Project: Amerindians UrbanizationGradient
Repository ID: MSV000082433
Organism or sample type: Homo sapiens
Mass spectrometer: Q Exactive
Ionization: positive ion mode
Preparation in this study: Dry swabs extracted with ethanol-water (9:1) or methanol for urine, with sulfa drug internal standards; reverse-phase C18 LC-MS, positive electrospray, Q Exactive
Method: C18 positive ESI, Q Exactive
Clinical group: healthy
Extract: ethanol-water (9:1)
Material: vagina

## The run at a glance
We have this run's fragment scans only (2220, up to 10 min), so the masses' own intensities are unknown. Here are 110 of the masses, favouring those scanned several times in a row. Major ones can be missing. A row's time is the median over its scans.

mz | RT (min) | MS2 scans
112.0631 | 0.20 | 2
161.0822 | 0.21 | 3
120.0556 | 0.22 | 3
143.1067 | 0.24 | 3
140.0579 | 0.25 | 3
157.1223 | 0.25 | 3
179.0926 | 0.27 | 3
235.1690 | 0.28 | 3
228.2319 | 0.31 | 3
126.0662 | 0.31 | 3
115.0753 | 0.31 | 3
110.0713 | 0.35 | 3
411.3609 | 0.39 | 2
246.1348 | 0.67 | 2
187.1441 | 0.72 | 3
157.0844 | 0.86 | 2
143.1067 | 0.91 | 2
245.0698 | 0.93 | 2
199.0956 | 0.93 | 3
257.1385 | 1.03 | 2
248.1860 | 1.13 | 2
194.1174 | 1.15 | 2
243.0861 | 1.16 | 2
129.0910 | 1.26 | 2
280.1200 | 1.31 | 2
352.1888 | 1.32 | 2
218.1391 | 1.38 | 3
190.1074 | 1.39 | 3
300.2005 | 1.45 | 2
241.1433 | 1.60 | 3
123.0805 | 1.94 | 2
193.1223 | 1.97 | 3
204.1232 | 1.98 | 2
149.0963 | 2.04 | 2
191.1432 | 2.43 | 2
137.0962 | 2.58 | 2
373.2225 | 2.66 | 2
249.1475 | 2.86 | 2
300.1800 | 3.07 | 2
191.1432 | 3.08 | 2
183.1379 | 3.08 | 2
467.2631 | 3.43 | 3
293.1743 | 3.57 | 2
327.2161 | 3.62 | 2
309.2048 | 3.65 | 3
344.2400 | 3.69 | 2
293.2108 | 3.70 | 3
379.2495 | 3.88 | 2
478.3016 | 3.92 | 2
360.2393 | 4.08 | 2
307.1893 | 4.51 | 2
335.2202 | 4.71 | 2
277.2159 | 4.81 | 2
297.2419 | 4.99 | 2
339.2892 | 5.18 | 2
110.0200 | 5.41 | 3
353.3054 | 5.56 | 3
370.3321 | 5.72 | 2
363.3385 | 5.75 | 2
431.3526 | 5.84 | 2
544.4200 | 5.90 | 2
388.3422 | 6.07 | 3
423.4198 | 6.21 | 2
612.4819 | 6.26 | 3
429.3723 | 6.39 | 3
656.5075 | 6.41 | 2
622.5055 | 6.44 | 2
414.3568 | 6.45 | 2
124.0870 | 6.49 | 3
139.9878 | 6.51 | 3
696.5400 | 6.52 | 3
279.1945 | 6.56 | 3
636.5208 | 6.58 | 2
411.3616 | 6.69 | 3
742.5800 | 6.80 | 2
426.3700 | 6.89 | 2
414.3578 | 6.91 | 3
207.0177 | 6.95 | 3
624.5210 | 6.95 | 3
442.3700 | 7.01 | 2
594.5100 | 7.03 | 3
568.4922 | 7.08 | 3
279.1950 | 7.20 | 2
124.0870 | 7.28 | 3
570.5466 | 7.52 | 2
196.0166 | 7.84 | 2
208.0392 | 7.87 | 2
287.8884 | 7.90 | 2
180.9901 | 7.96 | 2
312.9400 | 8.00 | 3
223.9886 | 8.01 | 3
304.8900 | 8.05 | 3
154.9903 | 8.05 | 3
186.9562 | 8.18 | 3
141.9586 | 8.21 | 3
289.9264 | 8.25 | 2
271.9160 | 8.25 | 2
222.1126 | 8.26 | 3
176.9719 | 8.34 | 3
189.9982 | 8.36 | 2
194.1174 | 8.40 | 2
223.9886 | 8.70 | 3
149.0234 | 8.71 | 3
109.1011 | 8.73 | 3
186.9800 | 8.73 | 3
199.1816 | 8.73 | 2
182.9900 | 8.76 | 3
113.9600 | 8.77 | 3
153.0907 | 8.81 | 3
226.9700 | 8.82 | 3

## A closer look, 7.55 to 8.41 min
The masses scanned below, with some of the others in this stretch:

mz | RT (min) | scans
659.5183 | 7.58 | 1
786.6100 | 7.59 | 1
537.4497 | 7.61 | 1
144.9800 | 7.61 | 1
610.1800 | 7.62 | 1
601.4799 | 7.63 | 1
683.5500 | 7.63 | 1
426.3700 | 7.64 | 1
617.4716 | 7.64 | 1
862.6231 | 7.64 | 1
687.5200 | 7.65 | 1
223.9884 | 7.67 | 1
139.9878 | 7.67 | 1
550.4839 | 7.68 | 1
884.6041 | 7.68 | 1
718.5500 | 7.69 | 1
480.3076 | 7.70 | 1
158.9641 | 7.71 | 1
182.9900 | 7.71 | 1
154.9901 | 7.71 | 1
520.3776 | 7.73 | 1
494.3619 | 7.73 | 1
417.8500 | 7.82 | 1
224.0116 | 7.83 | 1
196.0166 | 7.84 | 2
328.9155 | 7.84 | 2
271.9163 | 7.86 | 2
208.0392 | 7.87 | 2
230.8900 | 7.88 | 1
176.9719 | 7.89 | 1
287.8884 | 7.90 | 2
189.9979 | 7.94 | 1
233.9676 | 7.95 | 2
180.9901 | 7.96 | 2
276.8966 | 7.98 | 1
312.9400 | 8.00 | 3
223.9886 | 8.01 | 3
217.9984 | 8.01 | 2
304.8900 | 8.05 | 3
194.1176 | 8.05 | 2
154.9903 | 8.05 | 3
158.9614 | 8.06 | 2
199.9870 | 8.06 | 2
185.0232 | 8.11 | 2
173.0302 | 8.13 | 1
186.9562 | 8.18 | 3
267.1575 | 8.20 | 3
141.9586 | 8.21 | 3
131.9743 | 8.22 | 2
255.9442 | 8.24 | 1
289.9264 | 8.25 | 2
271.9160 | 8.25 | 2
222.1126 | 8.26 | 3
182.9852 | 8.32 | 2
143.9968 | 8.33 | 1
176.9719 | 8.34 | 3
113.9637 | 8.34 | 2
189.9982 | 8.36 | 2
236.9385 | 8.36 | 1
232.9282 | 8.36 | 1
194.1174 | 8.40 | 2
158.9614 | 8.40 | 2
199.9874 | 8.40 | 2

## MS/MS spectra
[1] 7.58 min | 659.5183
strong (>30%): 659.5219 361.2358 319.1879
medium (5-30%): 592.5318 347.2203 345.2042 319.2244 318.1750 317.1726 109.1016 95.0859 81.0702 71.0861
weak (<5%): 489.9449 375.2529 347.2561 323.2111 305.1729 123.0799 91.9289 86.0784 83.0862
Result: Small ions: 109.1016 C8H13+, 95.0859 C7H11+, 83.0862 C6H11+, 81.0702 C6H9+, 71.0861 C5H11+.

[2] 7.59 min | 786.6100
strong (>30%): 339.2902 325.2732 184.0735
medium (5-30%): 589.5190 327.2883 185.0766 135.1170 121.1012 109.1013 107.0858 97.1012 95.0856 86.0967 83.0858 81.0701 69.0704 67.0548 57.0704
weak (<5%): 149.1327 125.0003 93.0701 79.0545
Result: Formula only (level 4): ion C44H84NO10+; adduct uncertain.
Peaks: 57.0704 = C4H9+; 67.0548 = C5H7+; 69.0704 = C5H9+; 81.0701 = C6H9+; 83.0858 = C6H11+; 86.0967 = C5H12N+; 95.0856 = C7H11+; 97.1012 = C7H13+; 107.0858 = C8H11+; 109.1013 = C8H13+; 135.1170 = C10H15+; 325.2732 = C20H37O3+; 327.2883 = C20H39O3+; 339.2902 = C21H39O3+; 589.5190 = C38H69O4+

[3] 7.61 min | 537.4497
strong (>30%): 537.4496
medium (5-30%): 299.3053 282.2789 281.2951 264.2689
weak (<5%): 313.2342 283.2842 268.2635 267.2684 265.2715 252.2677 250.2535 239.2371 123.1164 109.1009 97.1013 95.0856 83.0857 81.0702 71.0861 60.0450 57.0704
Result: Small ions: 95.0856 C7H11+, 71.0861 C5H11+.

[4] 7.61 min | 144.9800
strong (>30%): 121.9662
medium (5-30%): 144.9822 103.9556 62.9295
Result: Likely inorganic or metal-containing ion. This scan alone may not settle the call. Confidence 0.77.

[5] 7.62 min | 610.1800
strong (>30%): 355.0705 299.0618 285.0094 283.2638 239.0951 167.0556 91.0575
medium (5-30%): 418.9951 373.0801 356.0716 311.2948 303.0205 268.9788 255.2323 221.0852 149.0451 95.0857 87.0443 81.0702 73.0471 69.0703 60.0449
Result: Likely siloxane background ion. Confidence 0.95.

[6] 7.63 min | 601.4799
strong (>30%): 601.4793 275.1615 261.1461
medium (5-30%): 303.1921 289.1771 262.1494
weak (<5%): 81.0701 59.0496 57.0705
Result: Candidate ion formulas, none certain: C33H65N2O7+, score 0.31.

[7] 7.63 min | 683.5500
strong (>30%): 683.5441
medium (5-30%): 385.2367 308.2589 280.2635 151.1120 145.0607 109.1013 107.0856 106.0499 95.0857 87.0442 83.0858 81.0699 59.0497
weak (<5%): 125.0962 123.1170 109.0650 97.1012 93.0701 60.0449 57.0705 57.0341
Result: Small ions: 151.1120 C10H15O+, 145.0607 C5H9N2O3+, 123.1170 C9H15+, 109.1013 C8H13+, 109.0650 C7H9O+, 107.0856 C8H11+, 106.0499 C3H8NO3+, 97.1012 C7H13+, 95.0857 C7H11+, 93.0701 C7H9+, 87.0442 C4H7O2+, 83.0858 C6H11+, 81.0699 C6H9+, 60.0449 C2H6NO+, 59.0497 C3H7O+, 57.0705 C4H9+, 57.0341 C3H5O+.

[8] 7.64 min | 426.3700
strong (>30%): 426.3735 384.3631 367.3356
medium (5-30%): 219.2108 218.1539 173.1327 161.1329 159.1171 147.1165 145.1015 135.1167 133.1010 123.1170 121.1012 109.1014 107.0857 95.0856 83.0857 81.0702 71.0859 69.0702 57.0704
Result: Small ions: 173.1327 C13H17+, 161.1329 C12H17+, 159.1171 C12H15+, 147.1165 C11H15+, 145.1015 C11H13+, 135.1167 C10H15+, 123.1170 C9H15+, 109.1014 C8H13+, 107.0857 C8H11+, 95.0856 C7H11+, 83.0857 C6H11+, 81.0702 C6H9+, 71.0859 C5H11+, 69.0702 C5H9+, 57.0704 C4H9+.

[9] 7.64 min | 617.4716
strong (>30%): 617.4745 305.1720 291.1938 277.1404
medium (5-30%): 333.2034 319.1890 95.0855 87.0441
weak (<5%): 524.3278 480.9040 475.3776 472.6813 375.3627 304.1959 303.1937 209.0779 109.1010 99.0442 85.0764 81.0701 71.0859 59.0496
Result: Small ions: 95.0855 C7H11+, 87.0441 C4H7O2+.

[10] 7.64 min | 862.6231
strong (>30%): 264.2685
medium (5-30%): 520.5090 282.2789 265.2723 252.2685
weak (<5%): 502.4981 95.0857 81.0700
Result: [M+H]+ of Hex2Cer 18:1;O2/16:0, C46H87NO13; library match, given at the level the spectrum supports. Class: dihexosylceramide.
Peaks: 95.0857 = C7H11+; 252.2685 = C17H34N+; 264.2685 = C18H34N+; 282.2789 = C18H36NO+; 502.4981 = C34H64NO+; 520.5090 = C34H66NO2+

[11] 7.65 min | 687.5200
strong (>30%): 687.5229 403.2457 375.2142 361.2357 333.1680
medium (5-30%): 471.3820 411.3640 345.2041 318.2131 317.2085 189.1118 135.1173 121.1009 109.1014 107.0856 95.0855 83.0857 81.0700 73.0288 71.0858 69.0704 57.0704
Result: Small ions: 135.1173 C10H15+, 109.1014 C8H13+, 107.0856 C8H11+, 95.0855 C7H11+, 83.0857 C6H11+, 81.0700 C6H9+, 73.0288 C3H5O2+, 71.0858 C5H11+, 69.0704 C5H9+, 57.0704 C4H9+.

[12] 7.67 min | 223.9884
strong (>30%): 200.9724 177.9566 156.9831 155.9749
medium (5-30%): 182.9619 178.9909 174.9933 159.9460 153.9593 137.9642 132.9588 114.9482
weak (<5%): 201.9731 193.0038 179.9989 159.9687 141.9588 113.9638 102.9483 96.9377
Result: Likely inorganic or metal-containing ion. Confidence 0.80.

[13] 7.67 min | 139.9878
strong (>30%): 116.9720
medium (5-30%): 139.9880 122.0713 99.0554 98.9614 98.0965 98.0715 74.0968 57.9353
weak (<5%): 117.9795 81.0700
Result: Likely nickel adduct ion: NiC4H6N2+. Confidence 0.60.

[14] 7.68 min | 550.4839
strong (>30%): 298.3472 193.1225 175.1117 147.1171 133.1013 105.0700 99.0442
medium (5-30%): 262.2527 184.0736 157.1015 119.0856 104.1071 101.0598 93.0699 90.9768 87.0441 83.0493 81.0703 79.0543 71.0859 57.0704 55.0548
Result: Candidate ion formulas, none certain: C34H64NO4+, score 0.88. Assuming C34H64NO4+: assigned ions: 298.3472 C20H44N+, 262.2527 C18H32N+, 193.1225 C12H17O2+, 175.1117 C12H15O+, 157.1015 C12H13+, 147.1171 C11H15+, 119.0856 C9H11+, 105.0700 C8H9+, 101.0598 C5H9O2+, 99.0442 C5H7O2+, 93.0699 C7H9+, 87.0441 C4H7O2+, 83.0493 C5H7O+, 81.0703 C6H9+, 79.0543 C6H7+, 71.0859 C5H11+, 57.0704 C4H9+, 55.0548 C4H7+.

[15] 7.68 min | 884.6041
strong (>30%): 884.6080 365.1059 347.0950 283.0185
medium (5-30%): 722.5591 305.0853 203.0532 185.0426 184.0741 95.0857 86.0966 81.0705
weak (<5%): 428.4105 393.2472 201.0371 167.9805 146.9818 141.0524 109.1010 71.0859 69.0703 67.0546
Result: Elutes with scan 10, and together they fit one molecule, C46H87NO13, as [M+H]+ there and [M+Na]+ here. Likely the lipid Hex2Cer 34:1;O2 (C46H87NO13, [M+Na]+). Confidence 0.90.
Peaks: 67.0546 = C5H7+; 69.0703 = C5H9+; 71.0859 = C5H11+; 81.0705 = C6H9+; 86.0966 = C5H12N+; 95.0857 = C7H11+; 109.1010 = C8H13+; 141.0524 = C5H10NaO3+; 185.0426 = C6H10NaO5+; 201.0371 = C6H10NaO6+; 203.0532 = C6H12NaO6+; 283.0185 = C7H9NO11+•; 305.0853 = C10H18NaO9+; 347.0950 = C12H20NaO10+; 365.1059 = C12H22NaO11+; 722.5591 = C42H76NO8+; 884.6080 = C46H87NNaO13+ (precursor)

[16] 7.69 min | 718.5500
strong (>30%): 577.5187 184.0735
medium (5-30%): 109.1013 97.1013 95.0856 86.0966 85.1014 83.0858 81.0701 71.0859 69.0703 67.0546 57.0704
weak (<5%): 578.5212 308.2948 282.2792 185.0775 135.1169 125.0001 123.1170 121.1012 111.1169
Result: Tentative composition C38H77N3O7P+. Another ion of the same compound would help confirm this. Confidence 0.52.
Peaks: 57.0704 = C4H9+; 67.0546 = C5H7+; 69.0703 = C5H9+; 71.0859 = C5H11+; 81.0701 = C6H9+; 83.0858 = C6H11+; 85.1014 = C6H13+; 86.0966 = C5H12N+; 95.0856 = C7H11+; 97.1013 = C7H13+; 109.1013 = C8H13+; 184.0735 = C5H15NO4P+; 577.5187 = C37H69O4+

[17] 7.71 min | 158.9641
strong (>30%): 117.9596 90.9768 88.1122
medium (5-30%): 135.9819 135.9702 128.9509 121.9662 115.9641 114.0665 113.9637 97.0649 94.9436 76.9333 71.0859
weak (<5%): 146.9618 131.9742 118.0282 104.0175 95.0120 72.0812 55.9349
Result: Likely salt cluster ion. Confidence 0.80.

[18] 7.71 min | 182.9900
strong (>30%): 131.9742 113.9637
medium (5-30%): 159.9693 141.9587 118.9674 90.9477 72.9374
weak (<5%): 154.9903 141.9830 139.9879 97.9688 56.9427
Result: Likely inorganic or metal-containing ion. Confidence 0.80.

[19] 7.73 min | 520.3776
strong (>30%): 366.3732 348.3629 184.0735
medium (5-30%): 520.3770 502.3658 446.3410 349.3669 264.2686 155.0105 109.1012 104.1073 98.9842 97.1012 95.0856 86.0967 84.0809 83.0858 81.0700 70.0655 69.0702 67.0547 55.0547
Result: Composition C27H55NO6P+; not identified further. Confidence 0.96. Likely class: Glycerophospholipids.
Peaks: 55.0547 = C4H7+; 67.0547 = C5H7+; 69.0702 = C5H9+; 70.0655 = C4H8N+; 81.0700 = C6H9+; 83.0858 = C6H11+; 84.0809 = C5H10N+; 86.0967 = C5H12N+; 95.0856 = C7H11+; 97.1012 = C7H13+; 98.9842 = H4O4P+; 104.1073 = C5H14NO+; 109.1012 = C8H13+; 155.0105 = C3H8O5P+; 184.0735 = C5H15NO4P+; 264.2686 = C18H34N+; 348.3629 = C24H46N+; 366.3732 = C24H48NO+; 446.3410 = C24H49NO4P+ (loss of C3H6O2); 502.3658 = C27H53NO5P+ (loss of H2O); 520.3770 = C27H55NO6P+ (precursor)

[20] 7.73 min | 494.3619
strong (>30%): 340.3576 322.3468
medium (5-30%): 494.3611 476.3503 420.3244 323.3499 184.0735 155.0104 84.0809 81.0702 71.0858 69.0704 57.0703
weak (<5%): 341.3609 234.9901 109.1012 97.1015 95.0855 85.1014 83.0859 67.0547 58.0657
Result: C25H52NO6P, [M+H]+: LPE O-20:1 or an isomer (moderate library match). Compound class: ether lysophosphatidylethanolamine.
Peaks: 155.0104 = C3H8O5P+; 322.3468 = C22H44N+; 340.3576 = C22H46NO+; 420.3244 = C22H47NO4P+ (loss of C3H6O2); 476.3503 = C25H51NO5P+ (loss of H2O); 494.3611 = C25H53NO6P+ (precursor)

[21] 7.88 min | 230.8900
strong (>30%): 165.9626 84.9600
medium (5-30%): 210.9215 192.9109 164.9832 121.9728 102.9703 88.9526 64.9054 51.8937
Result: Likely inorganic or metal-containing ion. Confidence 0.80.

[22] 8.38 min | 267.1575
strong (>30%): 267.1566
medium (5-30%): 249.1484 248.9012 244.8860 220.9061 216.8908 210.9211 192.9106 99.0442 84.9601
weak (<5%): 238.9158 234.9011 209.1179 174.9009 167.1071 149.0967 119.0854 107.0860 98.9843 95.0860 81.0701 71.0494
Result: Tentative composition C13H24NaO4+. This spectrum alone may not be enough to confirm it.

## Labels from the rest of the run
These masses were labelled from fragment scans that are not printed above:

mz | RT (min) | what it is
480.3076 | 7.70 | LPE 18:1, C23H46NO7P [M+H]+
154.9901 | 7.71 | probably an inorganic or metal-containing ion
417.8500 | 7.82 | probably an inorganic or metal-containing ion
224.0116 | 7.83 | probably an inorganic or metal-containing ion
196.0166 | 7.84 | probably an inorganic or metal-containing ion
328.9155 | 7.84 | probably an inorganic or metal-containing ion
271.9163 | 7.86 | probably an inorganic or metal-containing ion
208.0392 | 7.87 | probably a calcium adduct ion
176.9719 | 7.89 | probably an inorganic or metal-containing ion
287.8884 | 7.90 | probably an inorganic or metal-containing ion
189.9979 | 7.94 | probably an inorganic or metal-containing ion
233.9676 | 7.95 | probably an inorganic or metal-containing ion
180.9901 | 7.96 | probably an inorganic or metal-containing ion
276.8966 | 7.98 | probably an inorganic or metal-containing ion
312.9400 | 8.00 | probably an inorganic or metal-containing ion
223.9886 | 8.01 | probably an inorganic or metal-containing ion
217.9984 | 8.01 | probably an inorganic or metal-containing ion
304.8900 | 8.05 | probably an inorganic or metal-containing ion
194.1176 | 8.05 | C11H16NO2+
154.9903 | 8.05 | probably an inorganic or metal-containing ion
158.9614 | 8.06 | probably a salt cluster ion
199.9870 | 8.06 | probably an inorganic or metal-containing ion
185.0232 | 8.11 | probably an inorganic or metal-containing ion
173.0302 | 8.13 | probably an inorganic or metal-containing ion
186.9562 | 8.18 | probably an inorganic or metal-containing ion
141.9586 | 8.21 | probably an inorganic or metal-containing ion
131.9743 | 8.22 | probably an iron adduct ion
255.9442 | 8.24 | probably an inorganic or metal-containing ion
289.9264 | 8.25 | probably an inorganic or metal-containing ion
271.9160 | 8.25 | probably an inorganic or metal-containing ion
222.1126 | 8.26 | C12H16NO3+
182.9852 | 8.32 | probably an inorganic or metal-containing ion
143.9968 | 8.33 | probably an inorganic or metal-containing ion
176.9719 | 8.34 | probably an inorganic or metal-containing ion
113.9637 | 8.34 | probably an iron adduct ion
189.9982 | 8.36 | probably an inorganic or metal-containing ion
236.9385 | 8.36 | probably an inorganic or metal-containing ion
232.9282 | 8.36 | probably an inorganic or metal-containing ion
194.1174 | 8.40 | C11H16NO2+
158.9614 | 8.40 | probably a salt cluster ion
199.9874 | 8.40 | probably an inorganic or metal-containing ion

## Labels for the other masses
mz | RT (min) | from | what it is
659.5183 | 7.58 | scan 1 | unassigned
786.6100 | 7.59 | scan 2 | C44H84NO10+
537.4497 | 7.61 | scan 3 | unassigned
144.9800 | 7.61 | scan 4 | probably an inorganic or metal-containing ion
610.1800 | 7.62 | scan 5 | probably a siloxane background ion
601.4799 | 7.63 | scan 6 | unassigned
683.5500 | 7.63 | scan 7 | unassigned
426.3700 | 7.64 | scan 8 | unassigned
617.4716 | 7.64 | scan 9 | unassigned
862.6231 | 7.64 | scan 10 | putatively Hex2Cer 18:1;O2/16:0, C46H87NO13 [M+H]+
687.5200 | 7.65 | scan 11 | unassigned
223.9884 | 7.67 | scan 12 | probably an inorganic or metal-containing ion
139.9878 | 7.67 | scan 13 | probably a nickel adduct ion
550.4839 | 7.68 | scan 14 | unassigned
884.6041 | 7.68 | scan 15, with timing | probably [M+Na]+ of the molecule that gives 862.6231 (putatively Hex2Cer 18:1;O2/16:0)
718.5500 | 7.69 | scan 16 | tentatively C38H77N3O7P+
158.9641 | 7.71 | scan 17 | probably a salt cluster ion
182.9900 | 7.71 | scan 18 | probably an inorganic or metal-containing ion
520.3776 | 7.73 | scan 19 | C27H55NO6P+
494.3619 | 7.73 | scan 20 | tentatively LPE O-20:1 or an isomer, C25H52NO6P [M+H]+
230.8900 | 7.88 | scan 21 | probably an inorganic or metal-containing ion
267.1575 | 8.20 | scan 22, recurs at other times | tentatively C13H24NaO4+ (perhaps background, or a peak's tail)

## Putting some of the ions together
- At 7.64 min, 2 masses probably come from one molecule, putatively Hex2Cer 18:1;O2/16:0 (C46H87NO13): 862.6231 [M+H]+ and 884.6041 [M+Na]+.